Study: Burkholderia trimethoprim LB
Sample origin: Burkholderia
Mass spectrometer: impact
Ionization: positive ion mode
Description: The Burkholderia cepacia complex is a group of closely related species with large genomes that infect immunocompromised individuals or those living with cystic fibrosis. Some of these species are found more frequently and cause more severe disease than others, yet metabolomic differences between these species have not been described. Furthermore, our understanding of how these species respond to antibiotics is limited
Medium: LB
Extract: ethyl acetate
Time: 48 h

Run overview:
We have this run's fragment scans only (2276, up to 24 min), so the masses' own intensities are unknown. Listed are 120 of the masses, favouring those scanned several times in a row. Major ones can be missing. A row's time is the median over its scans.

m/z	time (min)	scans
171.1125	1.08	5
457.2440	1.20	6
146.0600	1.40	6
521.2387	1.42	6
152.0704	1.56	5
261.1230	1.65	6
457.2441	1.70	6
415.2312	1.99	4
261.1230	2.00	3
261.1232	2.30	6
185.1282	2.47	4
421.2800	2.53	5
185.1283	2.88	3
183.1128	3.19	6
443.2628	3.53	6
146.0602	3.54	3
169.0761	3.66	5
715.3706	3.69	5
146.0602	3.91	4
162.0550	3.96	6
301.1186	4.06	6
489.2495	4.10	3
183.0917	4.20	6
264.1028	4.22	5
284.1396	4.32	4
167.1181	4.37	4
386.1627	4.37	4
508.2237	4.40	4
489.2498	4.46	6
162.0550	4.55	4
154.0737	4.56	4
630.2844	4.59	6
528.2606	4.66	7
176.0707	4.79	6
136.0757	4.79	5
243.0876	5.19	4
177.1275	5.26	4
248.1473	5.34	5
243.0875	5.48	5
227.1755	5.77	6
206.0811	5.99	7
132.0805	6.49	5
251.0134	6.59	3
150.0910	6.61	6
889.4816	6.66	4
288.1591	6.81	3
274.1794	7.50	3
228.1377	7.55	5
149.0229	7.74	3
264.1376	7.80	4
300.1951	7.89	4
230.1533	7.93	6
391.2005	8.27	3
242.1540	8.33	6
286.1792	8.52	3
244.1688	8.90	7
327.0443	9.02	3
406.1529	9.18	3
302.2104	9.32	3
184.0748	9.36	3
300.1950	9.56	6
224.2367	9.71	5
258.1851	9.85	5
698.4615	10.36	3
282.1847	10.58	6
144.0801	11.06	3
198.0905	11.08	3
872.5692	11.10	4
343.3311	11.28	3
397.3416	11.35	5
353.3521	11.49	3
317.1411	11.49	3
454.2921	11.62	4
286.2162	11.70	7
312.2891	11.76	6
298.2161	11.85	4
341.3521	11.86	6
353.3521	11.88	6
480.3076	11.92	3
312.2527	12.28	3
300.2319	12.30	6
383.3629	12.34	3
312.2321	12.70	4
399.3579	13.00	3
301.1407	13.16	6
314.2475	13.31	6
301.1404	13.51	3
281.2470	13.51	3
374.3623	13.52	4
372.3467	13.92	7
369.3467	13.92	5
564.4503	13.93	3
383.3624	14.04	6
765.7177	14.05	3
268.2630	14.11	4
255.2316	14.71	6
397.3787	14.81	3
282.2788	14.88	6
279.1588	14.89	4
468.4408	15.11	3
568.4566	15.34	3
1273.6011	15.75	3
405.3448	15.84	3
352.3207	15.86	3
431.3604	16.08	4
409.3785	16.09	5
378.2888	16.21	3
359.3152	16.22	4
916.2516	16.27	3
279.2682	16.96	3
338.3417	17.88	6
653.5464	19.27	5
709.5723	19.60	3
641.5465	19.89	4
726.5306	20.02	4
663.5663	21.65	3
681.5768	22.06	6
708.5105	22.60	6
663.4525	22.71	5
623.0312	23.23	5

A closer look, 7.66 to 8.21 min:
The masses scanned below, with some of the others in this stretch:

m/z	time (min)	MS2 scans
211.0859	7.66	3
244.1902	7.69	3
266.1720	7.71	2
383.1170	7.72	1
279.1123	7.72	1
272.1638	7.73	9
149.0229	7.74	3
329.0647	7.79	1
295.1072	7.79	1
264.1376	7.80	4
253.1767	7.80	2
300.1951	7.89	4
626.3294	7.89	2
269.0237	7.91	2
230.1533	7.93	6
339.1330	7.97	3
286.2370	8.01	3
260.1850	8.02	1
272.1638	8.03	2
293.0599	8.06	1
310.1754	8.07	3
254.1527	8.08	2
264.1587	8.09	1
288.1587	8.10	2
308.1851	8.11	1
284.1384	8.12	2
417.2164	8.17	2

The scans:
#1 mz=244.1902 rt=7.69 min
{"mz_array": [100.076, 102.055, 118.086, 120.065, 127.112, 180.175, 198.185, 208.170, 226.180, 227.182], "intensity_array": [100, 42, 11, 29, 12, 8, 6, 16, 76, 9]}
Ion C13H26NO3+, likely [M+H]+ of C13H25NO3; structure open.
Structure candidates for C13H25NO3 [M+H]+, most likely first: 0.26 Val-C8:0, CCCCCCCC(=O)NC(C(=O)O)C(C)C; 0.05 5-(octanoylamino)pentanoic acid, CCCCCCCC(=O)NCCCCC(=O)O (in silico); 0.69 other
Peak assignments: m/z 100.076 C5H10NO+; m/z 102.055 C4H8NO2+; m/z 118.086 C5H12NO2+; m/z 120.065 C4H10NO3+; m/z 127.112 C8H15O+; m/z 180.175 C12H22N+ (loss of CH2O2 + H2O); m/z 198.185 C12H24NO+ (loss of CH2O2); m/z 208.170 C13H22NO+ (loss of 2 H2O); m/z 226.180 C13H24NO2+ (loss of H2O)

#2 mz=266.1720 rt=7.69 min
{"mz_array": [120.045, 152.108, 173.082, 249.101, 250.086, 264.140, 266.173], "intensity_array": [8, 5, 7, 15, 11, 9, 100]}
Elutes with scan 1, and the two masses fit one molecule, C13H25NO3, as [M+H]+ there and [M+Na]+ here. So this ion is probably C13H25NNaO3+.

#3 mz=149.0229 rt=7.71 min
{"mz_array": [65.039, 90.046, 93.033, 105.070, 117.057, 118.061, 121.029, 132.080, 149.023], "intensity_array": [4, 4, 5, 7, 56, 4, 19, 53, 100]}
Best ion formula, uncertain: C8H5O3+. This scan alone may not settle the call.

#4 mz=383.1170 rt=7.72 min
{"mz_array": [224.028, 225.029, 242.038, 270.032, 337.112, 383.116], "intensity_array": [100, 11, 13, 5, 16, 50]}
Neutral losses: CH2O2 to 337.112. Candidate ion formulas, none certain: C19H19N4O3S+ 0.71. The first would be C19H18N4O3S as [M+H]+. Under C19H19N4O3S+: fragments: 337.112 C18H17N4OS+, 270.032 C13H8N3O2S+, 242.038 C12H8N3OS+. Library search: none.

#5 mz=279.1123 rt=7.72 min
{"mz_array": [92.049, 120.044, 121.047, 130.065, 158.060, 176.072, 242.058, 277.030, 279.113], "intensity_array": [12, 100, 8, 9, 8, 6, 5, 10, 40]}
Ion C17H15N2O2+, likely [M+H]+ of C17H14N2O2; structure open.
Peak assignments: m/z 92.049 C6H6N+; m/z 120.044 C7H6NO+; m/z 130.065 C9H8N+; m/z 158.060 C10H8NO+; m/z 176.072 C10H10NO2+; m/z 279.113 C17H15N2O2+ (precursor)

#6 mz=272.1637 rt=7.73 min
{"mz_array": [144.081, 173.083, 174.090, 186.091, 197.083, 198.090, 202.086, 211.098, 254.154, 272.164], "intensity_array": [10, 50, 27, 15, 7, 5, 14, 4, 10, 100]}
Ion C17H22NO2+, likely [M+H]+ of C17H21NO2; structure open. Class: Quinolines and derivatives.
Structure candidates for C17H21NO2 [M+H]+, most likely first: 0.11 HMHQ-N-oxide:db, CCCCC=CCc1c(C)c(O)c2ccccc2[n+]1[O-]; 0.03 CCCCC1OC1Cc1[nH]c2ccccc2c(=O)c1C (in silico); 0.86 other
Peak assignments: m/z 144.081 C10H10N+; m/z 173.083 C11H11NO+•; m/z 174.090 C11H12NO+ (loss of C6H10O); m/z 186.091 C12H12NO+ (loss of C5H10O); m/z 197.083 C13H11NO+•; m/z 198.090 C13H12NO+ (loss of C4H10O); m/z 202.086 C12H12NO2+ (loss of C5H10); m/z 254.154 C17H20NO+ (loss of H2O); m/z 272.164 C17H22NO2+ (precursor)

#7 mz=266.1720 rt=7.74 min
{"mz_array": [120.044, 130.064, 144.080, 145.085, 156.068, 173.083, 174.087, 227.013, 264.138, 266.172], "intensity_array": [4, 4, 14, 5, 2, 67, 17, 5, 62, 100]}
Comes out with scan 1, and the two masses fit one molecule, C13H25NO3, as [M+H]+ there and [M+Na]+ here. That would make the ion C13H25NNaO3+.

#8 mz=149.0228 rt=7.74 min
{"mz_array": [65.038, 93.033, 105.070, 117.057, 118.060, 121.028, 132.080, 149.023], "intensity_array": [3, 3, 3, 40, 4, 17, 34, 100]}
Ion formula C8H5O3+; adduct and structure open. This scan alone may not settle the call.

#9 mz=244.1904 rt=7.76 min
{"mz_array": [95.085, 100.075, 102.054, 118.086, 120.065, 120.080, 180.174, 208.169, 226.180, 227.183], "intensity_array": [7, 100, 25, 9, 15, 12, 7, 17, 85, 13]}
Ion C13H26NO3+, likely [M+H]+ of C13H25NO3; structure open. This scan alone may not settle the call.
Peak assignments: m/z 95.085 C7H11+; m/z 100.075 C5H10NO+; m/z 102.054 C4H8NO2+; m/z 118.086 C5H12NO2+; m/z 120.065 C4H10NO3+; m/z 120.080 C8H10N+; m/z 180.174 C12H22N+ (loss of CH2O2 + H2O); m/z 208.169 C13H22NO+ (loss of 2 H2O); m/z 226.180 C13H24NO2+ (loss of H2O)

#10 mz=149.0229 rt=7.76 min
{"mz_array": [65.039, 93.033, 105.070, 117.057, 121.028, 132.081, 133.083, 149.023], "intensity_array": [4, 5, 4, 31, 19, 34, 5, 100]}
Ion formula C8H5O3+; adduct and structure open. This scan alone may not settle the call.

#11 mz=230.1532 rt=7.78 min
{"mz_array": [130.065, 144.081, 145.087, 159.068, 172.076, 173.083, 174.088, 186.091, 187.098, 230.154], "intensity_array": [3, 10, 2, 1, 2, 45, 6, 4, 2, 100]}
Tentatively 3-Methyl-2-pentyl-1H-quinolin-4-one, CCCCCc1[nH]c2ccccc2c(=O)c1C (C15H19NO, [M+H]+).
Structure candidates for C15H19NO [M+H]+, most likely first: 0.61 3-Methyl-2-pentyl-1H-quinolin-4-one, CCCCCc1[nH]c2ccccc2c(=O)c1C; 0.04 1-Methyl-2-pentyl-4(1H)-quinolinone, CCCCCc1cc(=O)c2ccccc2n1C; 0.04 2-methyl-3-pentyl-1H-quinolin-4-one, CCCCCc1c(C)[nH]c2ccccc2c1=O; 0.31 other
Peak assignments: m/z 130.065 C9H8N+; m/z 144.081 C10H10N+ (loss of C5H10O); m/z 173.083 C11H11NO+•; m/z 186.091 C12H12NO+ (loss of C3H8); m/z 230.154 C15H20NO+ (precursor)

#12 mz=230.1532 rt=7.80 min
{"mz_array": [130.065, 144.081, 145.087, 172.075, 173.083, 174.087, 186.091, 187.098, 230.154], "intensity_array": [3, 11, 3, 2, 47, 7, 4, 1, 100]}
Tentatively 3-Methyl-2-pentyl-1H-quinolin-4-one, CCCCCc1[nH]c2ccccc2c(=O)c1C (C15H19NO, [M+H]+). Class: Quinolines and derivatives.
Structure candidates for C15H19NO [M+H]+, most likely first: 0.62 3-Methyl-2-pentyl-1H-quinolin-4-one, CCCCCc1[nH]c2ccccc2c(=O)c1C; 0.04 1-Methyl-2-pentyl-4(1H)-quinolinone, CCCCCc1cc(=O)c2ccccc2n1C; 0.04 2-methyl-3-pentyl-1H-quinolin-4-one, CCCCCc1c(C)[nH]c2ccccc2c1=O; 0.30 other
Peak assignments: m/z 130.065 C9H8N+; m/z 144.081 C10H10N+ (loss of C5H10O); m/z 173.083 C11H11NO+•; m/z 186.091 C12H12NO+ (loss of C3H8); m/z 230.154 C15H20NO+ (precursor)

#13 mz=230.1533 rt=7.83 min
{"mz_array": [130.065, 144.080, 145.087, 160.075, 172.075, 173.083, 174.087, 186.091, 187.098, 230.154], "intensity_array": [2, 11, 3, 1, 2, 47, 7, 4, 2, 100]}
Tentatively 3-Methyl-2-pentyl-1H-quinolin-4-one, CCCCCc1[nH]c2ccccc2c(=O)c1C (C15H19NO, [M+H]+). Class: Quinolines and derivatives.
Structure candidates for C15H19NO [M+H]+, most likely first: 0.62 3-Methyl-2-pentyl-1H-quinolin-4-one, CCCCCc1[nH]c2ccccc2c(=O)c1C; 0.04 1-Methyl-2-pentyl-4(1H)-quinolinone, CCCCCc1cc(=O)c2ccccc2n1C; 0.04 2-methyl-3-pentyl-1H-quinolin-4-one, CCCCCc1c(C)[nH]c2ccccc2c1=O; 0.30 other
Peak assignments: m/z 130.065 C9H8N+; m/z 144.080 C10H10N+ (loss of C5H10O); m/z 172.075 C11H10NO+ (loss of C4H10); m/z 173.083 C11H11NO+•; m/z 186.091 C12H12NO+ (loss of C3H8); m/z 230.154 C15H20NO+ (precursor)

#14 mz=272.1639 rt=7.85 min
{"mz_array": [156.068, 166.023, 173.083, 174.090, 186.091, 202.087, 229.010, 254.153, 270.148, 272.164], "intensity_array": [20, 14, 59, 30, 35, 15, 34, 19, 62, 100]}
Ion C17H22NO2+, likely [M+H]+ of C17H21NO2; structure open. Class: Quinolines and derivatives.
Structure candidates for C17H21NO2 [M+H]+, most likely first: 0.10 HMHQ-N-oxide:db, CCCCC=CCc1c(C)c(O)c2ccccc2[n+]1[O-]; 0.03 CCCCC1OC1Cc1[nH]c2ccccc2c(=O)c1C (in silico); 0.87 other
Peak assignments: m/z 173.083 C11H11NO+•; m/z 174.090 C11H12NO+ (loss of C6H10O); m/z 186.091 C12H12NO+ (loss of C5H10O); m/z 202.087 C12H12NO2+ (loss of C5H10); m/z 254.153 C17H20NO+ (loss of H2O); m/z 272.164 C17H22NO2+ (precursor)

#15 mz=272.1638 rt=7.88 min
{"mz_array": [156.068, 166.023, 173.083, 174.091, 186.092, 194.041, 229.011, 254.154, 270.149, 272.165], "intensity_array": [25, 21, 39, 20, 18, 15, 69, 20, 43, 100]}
Ion formula C17H22NO2+; adduct and structure open. This scan alone may not settle the call.

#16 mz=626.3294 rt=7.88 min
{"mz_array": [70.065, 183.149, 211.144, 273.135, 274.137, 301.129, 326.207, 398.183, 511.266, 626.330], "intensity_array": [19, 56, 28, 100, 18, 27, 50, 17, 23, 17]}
Ion C31H44N7O7+, likely [M+H]+ of C31H43N7O7; structure open.
Peak assignments: m/z 70.065 C4H8N+; m/z 183.149 C10H19N2O+; m/z 211.144 C11H19N2O2+; m/z 273.135 C14H17N4O2+; m/z 398.183 C20H24N5O4+; m/z 626.330 C31H44N7O7+ (precursor)

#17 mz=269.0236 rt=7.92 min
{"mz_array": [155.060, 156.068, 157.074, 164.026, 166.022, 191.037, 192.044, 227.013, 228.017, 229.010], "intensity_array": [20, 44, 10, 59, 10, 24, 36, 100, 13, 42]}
Ion C12H11Cl2N2O+, likely [M+H]+ of C12H10Cl2N2O; structure open.
Structure candidates for C12H10Cl2N2O [M+H]+, most likely first: 0.12 CC(=O)Nc1c(Cl)cccc1-c1c[nH]cc1Cl (in silico); 0.88 other
Peak assignments: m/z 155.060 C10H7N2+; m/z 156.068 C10H8N2+•; m/z 164.026 C9H7ClN+; m/z 191.037 C10H8ClN2+ (loss of C2H3ClO); m/z 192.044 C10H9ClN2+•; m/z 227.013 C10H9Cl2N2+ (loss of C2H2O)

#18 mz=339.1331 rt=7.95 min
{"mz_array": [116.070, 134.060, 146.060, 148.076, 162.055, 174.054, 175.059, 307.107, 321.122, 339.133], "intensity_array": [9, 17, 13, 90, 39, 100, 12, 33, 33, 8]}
Ion C19H19N2O4+, likely [M+H]+ of C19H18N2O4; structure open.
Structure candidates for C19H18N2O4 [M+H]+, most likely first: 0.18 COC(=O)c1ccc(C)c(NC(=O)c2cc3ccc(OC)cc3[nH]2)c1; 0.82 other
Peak assignments: m/z 116.070 C5H10NO2+; m/z 134.060 C8H8NO+; m/z 146.060 C9H8NO+; m/z 148.076 C9H10NO+; m/z 162.055 C9H8NO2+; m/z 174.054 C10H8NO2+; m/z 307.107 C18H15N2O3+ (loss of CH4O); m/z 321.122 C19H17N2O3+ (loss of H2O); m/z 339.133 C19H19N2O4+ (precursor)

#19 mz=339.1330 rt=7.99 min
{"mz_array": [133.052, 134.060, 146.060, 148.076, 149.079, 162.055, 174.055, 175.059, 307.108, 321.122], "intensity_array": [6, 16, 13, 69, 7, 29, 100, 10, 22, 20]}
Ion C19H19N2O4+, likely [M+H]+ of C19H18N2O4; structure open.
Structure candidates for C19H18N2O4 [M+H]+, most likely first: 0.18 COC(=O)c1ccc(C)c(NC(=O)c2cc3ccc(OC)cc3[nH]2)c1; 0.82 other
Peak assignments: m/z 134.060 C8H8NO+; m/z 146.060 C9H8NO+; m/z 148.076 C9H10NO+; m/z 162.055 C9H8NO2+; m/z 174.055 C10H8NO2+; m/z 307.108 C18H15N2O3+ (loss of CH4O); m/z 321.122 C19H17N2O3+ (loss of H2O)

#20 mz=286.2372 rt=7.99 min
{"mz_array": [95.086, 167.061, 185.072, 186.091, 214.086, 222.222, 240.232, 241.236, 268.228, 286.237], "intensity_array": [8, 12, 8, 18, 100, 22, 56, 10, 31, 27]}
Neutral losses: H2O to 268.228, CH2O2 to 240.232, CH2O2 + H2O to 222.222. Low-mass fragments fit 95.086 C7H11+. Formula: undetermined. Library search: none.

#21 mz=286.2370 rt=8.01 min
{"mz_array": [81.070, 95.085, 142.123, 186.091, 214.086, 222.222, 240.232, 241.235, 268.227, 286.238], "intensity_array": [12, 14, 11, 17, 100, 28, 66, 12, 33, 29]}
Ion C16H32NO3+, likely [M+H]+ of C16H31NO3; structure open.
Peak assignments: m/z 81.070 C6H9+; m/z 95.085 C7H11+; m/z 142.123 C8H16NO+; m/z 222.222 C15H28N+ (loss of CH2O2 + H2O); m/z 240.232 C15H30NO+ (loss of CH2O2); m/z 268.227 C16H30NO2+ (loss of H2O); m/z 286.238 C16H32NO3+ (precursor)

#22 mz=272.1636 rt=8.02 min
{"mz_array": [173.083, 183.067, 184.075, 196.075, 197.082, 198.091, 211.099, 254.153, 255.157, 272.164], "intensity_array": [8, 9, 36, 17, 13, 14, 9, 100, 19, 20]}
Formula only (level 4): C17H21NO2, [M+H]+.
Peak assignments: m/z 184.075 C12H10NO+ (loss of C5H12O); m/z 197.082 C13H11NO+•; m/z 198.091 C13H12NO+ (loss of C4H10O); m/z 254.153 C17H20NO+ (loss of H2O); m/z 272.164 C17H22NO2+ (precursor)

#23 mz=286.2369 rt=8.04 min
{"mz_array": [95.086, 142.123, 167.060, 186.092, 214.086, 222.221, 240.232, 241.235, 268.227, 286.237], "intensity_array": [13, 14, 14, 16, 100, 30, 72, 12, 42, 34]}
Ion C16H32NO3+, likely [M+H]+ of C16H31NO3; structure open.
Peak assignments: m/z 95.086 C7H11+; m/z 142.123 C8H16NO+; m/z 222.221 C15H28N+ (loss of CH2O2 + H2O); m/z 240.232 C15H30NO+ (loss of CH2O2); m/z 268.227 C16H30NO2+ (loss of H2O); m/z 286.237 C16H32NO3+ (precursor)

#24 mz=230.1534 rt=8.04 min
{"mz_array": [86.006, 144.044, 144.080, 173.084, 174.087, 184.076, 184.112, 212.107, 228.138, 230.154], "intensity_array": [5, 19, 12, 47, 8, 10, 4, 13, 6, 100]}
Tentatively 3-Methyl-2-pentyl-1H-quinolin-4-one, CCCCCc1[nH]c2ccccc2c(=O)c1C (C15H19NO, [M+H]+).
Structure candidates for C15H19NO [M+H]+, most likely first: 0.55 3-Methyl-2-pentyl-1H-quinolin-4-one, CCCCCc1[nH]c2ccccc2c(=O)c1C; 0.12 2-methyl-3-pentyl-1H-quinolin-4-one, CCCCCc1c(C)[nH]c2ccccc2c1=O; 0.05 4-methoxy-2-pentylquinoline, CCCCCc1cc(OC)c2ccccc2n1; 0.04 1-Methyl-2-pentyl-4(1H)-quinolinone, CCCCCc1cc(=O)c2ccccc2n1C; 0.24 other
Peak assignments: m/z 144.044 C9H6NO+ (loss of C6H14); m/z 144.080 C10H10N+ (loss of C5H10O); m/z 173.084 C11H11NO+•; m/z 184.112 C13H14N+ (loss of C2H6O); m/z 230.154 C15H20NO+ (precursor)

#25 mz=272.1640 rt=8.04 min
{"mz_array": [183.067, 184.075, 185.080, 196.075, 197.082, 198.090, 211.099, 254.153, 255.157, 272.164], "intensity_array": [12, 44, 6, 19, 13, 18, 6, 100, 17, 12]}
Formula only (level 4): C17H21NO2, [M+H]+.
Peak assignments: m/z 183.067 C12H9NO+•; m/z 184.075 C12H10NO+ (loss of C5H12O); m/z 198.090 C13H12NO+ (loss of C4H10O); m/z 254.153 C17H20NO+ (loss of H2O); m/z 272.164 C17H22NO2+ (precursor)

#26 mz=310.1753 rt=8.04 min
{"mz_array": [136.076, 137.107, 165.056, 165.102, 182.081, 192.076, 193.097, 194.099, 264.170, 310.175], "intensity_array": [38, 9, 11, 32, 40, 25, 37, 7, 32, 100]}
Ion C15H24N3O4+, likely [M+H]+ of C15H23N3O4; structure open. Class: Carboxylic acids and derivatives. This scan alone may not settle the call.
Peak assignments: m/z 136.076 C8H10NO+; m/z 137.107 C8H13N2+; m/z 165.102 C9H13N2O+; m/z 182.081 C9H12NO3+; m/z 192.076 C9H10N3O2+; m/z 193.097 C10H13N2O2+; m/z 264.170 C14H22N3O2+ (loss of CH2O2); m/z 310.175 C15H24N3O4+ (precursor)

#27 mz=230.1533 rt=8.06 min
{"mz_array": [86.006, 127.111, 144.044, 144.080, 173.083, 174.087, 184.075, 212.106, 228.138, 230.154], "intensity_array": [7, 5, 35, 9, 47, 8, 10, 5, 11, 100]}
Tentatively 3-Methyl-2-pentyl-1H-quinolin-4-one, CCCCCc1[nH]c2ccccc2c(=O)c1C (C15H19NO, [M+H]+). Class: Quinolines and derivatives.
Structure candidates for C15H19NO [M+H]+, most likely first: 0.55 3-Methyl-2-pentyl-1H-quinolin-4-one, CCCCCc1[nH]c2ccccc2c(=O)c1C; 0.12 2-methyl-3-pentyl-1H-quinolin-4-one, CCCCCc1c(C)[nH]c2ccccc2c1=O; 0.05 4-methoxy-2-pentylquinoline, CCCCCc1cc(OC)c2ccccc2n1; 0.04 1-Methyl-2-pentyl-4(1H)-quinolinone, CCCCCc1cc(=O)c2ccccc2n1C; 0.24 other
Peak assignments: m/z 127.111 C8H15O+; m/z 144.044 C9H6NO+ (loss of C6H14); m/z 144.080 C10H10N+ (loss of C5H10O); m/z 173.083 C11H11NO+•; m/z 230.154 C15H20NO+ (precursor)

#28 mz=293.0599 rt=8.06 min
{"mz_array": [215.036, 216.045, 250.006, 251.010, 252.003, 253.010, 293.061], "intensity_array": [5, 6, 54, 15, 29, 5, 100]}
Ion C15H15Cl2N2+, likely [M+H]+ of C15H14Cl2N2; structure open.
Peak assignments: m/z 215.036 C12H8ClN2+ (loss of C3H7Cl); m/z 216.045 C12H9ClN2+•; m/z 250.006 C12H8Cl2N2+•; m/z 293.061 C15H15Cl2N2+ (precursor)

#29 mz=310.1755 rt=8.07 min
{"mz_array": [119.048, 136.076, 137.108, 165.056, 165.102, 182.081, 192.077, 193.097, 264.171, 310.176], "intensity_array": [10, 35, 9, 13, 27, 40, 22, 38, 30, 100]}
Ion C15H24N3O4+, likely [M+H]+ of C15H23N3O4; structure open. Class: Carboxylic acids and derivatives. This scan alone may not settle the call.
Peak assignments: m/z 119.048 C8H7O+; m/z 136.076 C8H10NO+; m/z 137.108 C8H13N2+; m/z 165.056 C12H7N+•; m/z 165.102 C9H13N2O+; m/z 182.081 C9H12NO3+; m/z 192.077 C9H10N3O2+; m/z 193.097 C10H13N2O2+; m/z 264.171 C14H22N3O2+ (loss of CH2O2); m/z 310.176 C15H24N3O4+ (precursor)

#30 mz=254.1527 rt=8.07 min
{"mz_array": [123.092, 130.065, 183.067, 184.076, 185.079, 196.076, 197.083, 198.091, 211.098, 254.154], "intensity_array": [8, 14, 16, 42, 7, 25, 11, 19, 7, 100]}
Neutral losses: C4H8 to 198.091. Candidate ion formulas, none certain: C17H20NO+ 0.68. The first would be C17H19NO as [M+H]+. Under C17H20NO+: fragment formulas: 198.091 C13H12NO+, 196.076 C13H10NO+, 184.076 C12H10NO+, 130.065 C9H8N+. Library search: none.

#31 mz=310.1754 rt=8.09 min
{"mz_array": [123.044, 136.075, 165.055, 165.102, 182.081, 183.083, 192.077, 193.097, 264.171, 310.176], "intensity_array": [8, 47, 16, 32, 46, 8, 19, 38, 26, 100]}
Ion C15H24N3O4+, likely [M+H]+ of C15H23N3O4; structure open. Class: Carboxylic acids and derivatives. This scan alone may not settle the call.
Peak assignments: m/z 123.044 C7H7O2+; m/z 136.075 C8H10NO+; m/z 165.055 C9H9O3+; m/z 165.102 C9H13N2O+; m/z 182.081 C9H12NO3+; m/z 192.077 C9H10N3O2+; m/z 193.097 C10H13N2O2+; m/z 264.171 C14H22N3O2+ (loss of CH2O2); m/z 310.176 C15H24N3O4+ (precursor)

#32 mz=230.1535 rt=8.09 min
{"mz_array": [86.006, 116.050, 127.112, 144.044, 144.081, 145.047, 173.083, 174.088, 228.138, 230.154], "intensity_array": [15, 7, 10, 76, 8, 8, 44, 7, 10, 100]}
Tentatively 3-Methyl-2-pentyl-1H-quinolin-4-one, CCCCCc1[nH]c2ccccc2c(=O)c1C (C15H19NO, [M+H]+). Class: Quinolines and derivatives.
Structure candidates for C15H19NO [M+H]+, most likely first: 0.53 3-Methyl-2-pentyl-1H-quinolin-4-one, CCCCCc1[nH]c2ccccc2c(=O)c1C; 0.12 2-methyl-3-pentyl-1H-quinolin-4-one, CCCCCc1c(C)[nH]c2ccccc2c1=O; 0.05 4-methoxy-2-pentylquinoline, CCCCCc1cc(OC)c2ccccc2n1; 0.04 1-Methyl-2-pentyl-4(1H)-quinolinone, CCCCCc1cc(=O)c2ccccc2n1C; 0.26 other
Peak assignments: m/z 116.050 C8H6N+; m/z 127.112 C8H15O+; m/z 144.044 C9H6NO+ (loss of C6H14); m/z 144.081 C10H10N+ (loss of C5H10O); m/z 173.083 C11H11NO+•; m/z 230.154 C15H20NO+ (precursor)

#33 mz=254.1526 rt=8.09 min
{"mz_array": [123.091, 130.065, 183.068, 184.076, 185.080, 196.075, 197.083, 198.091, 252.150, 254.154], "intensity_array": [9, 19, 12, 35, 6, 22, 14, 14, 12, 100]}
Neutral losses: C4H8 to 198.091. Candidate ion formulas, none certain: C17H20NO+ 0.58. The first would be C17H19NO as [M+H]+. Under C17H20NO+: fragments: 198.091 C13H12NO+, 196.075 C13H10NO+, 184.076 C12H10NO+, 130.065 C9H8N+. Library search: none.

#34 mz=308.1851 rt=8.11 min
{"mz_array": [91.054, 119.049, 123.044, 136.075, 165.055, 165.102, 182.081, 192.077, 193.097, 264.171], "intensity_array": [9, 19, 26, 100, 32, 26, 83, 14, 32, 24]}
Tentatively Tyr-C8:0, CCCCCCCC(=O)NC(Cc1ccc(O)cc1)C(=O)O (C17H25NO4, [M+H]+). Class: Carboxylic acids and derivatives.
Structure candidates for C17H25NO4 [M+H]+, most likely first: 0.65 Tyr-C8:0, CCCCCCCC(=O)NC(Cc1ccc(O)cc1)C(=O)O; 0.35 other
Peak assignments: m/z 91.054 C7H7+; m/z 119.049 C8H7O+; m/z 123.044 C7H7O2+; m/z 136.075 C8H10NO+; m/z 165.055 C9H9O3+; m/z 182.081 C9H12NO3+; m/z 264.171 C16H24O3+•

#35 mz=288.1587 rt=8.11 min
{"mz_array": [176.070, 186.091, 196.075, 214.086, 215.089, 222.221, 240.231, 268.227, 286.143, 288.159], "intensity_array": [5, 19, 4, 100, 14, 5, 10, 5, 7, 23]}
Ion C17H22NO3+, likely [M+H]+ of C17H21NO3; structure open.
Peak assignments: m/z 176.070 C10H10NO2+; m/z 186.091 C12H12NO+; m/z 214.086 C13H12NO2+ (loss of C4H10O); m/z 288.159 C17H22NO3+ (precursor)

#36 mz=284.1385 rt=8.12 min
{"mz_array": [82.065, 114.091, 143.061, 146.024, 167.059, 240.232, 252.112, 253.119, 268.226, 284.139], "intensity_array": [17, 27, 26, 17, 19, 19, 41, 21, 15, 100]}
Best ion formula, uncertain: C16H18N3O2+.
Peak assignments: m/z 82.065 C5H8N+; m/z 114.091 C6H12NO+; m/z 143.061 C9H7N2+; m/z 252.112 C15H14N3O+ (loss of CH4O); m/z 284.139 C16H18N3O2+ (precursor)

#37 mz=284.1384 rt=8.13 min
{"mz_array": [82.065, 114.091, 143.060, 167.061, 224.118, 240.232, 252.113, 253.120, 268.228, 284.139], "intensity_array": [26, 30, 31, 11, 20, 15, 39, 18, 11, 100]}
Best ion formula, uncertain: C16H18N3O2+.
Peak assignments: m/z 82.065 C5H8N+; m/z 114.091 C6H12NO+; m/z 143.060 C9H7N2+; m/z 167.061 C11H7N2+; m/z 224.118 C14H14N3+ (loss of C2H4O2); m/z 252.113 C15H14N3O+ (loss of CH4O); m/z 253.120 C15H15N3O+•; m/z 284.139 C16H18N3O2+ (precursor)

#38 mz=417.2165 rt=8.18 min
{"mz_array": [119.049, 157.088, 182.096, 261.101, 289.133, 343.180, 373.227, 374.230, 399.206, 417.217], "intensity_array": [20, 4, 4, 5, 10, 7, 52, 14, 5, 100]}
Neutral losses: CO2 to 373.227. Candidate ion formulas, none certain: C26H29N2O3+ 0.78; C18H33N4O5S+ 0.08. The first would be C26H28N2O3 as [M+H]+. Under C26H29N2O3+: assigned ions: 399.206 C26H27N2O2+, 373.227 C25H29N2O+, 343.180 C23H23N2O+, 289.133 C19H17N2O+, 261.101 C17H13N2O+, 182.096 C13H12N+, 119.049 C8H7O+. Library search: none.

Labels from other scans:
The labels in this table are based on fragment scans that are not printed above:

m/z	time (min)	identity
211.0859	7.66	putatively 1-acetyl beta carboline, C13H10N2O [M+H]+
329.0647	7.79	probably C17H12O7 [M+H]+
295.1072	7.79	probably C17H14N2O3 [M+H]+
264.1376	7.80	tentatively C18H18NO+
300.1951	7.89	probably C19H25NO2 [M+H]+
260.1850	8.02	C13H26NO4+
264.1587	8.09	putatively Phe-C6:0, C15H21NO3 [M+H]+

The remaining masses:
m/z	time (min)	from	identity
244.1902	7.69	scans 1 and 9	probably C13H25NO3 [M+H]+
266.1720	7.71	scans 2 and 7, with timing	probably [M+Na]+ of the molecule that gives 244.1902 (C13H25NO3)
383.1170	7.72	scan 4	unassigned
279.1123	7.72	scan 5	probably C17H14N2O2 [M+H]+
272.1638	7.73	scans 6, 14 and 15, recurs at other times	probably C17H21NO2 [M+H]+ (perhaps background, or a peak's tail)
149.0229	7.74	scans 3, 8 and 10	tentatively C8H5O3+
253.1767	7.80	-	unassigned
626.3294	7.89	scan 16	probably C31H43N7O7 [M+H]+
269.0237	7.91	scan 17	probably C12H10Cl2N2O [M+H]+
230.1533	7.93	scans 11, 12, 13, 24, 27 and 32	tentatively 3-Methyl-2-pentyl-1H-quinolin-4-one, C15H19NO [M+H]+
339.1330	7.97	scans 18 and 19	probably C19H18N2O4 [M+H]+
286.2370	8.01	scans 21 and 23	probably C16H31NO3 [M+H]+
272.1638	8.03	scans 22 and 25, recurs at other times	probably C17H21NO2 [M+H]+ (perhaps background, or a peak's tail)
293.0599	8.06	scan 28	probably C15H14Cl2N2 [M+H]+
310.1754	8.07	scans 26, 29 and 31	probably C15H23N3O4 [M+H]+
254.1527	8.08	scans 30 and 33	unassigned
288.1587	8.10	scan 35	probably C17H21NO3 [M+H]+
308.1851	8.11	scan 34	tentatively Tyr-C8:0, C17H25NO4 [M+H]+
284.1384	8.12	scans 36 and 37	tentatively C16H18N3O2+
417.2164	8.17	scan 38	unassigned

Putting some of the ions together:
- At 7.69 min, 2 masses probably come from one molecule, C13H25NO3: 244.1902 [M+H]+ and 266.1720 [M+Na]+.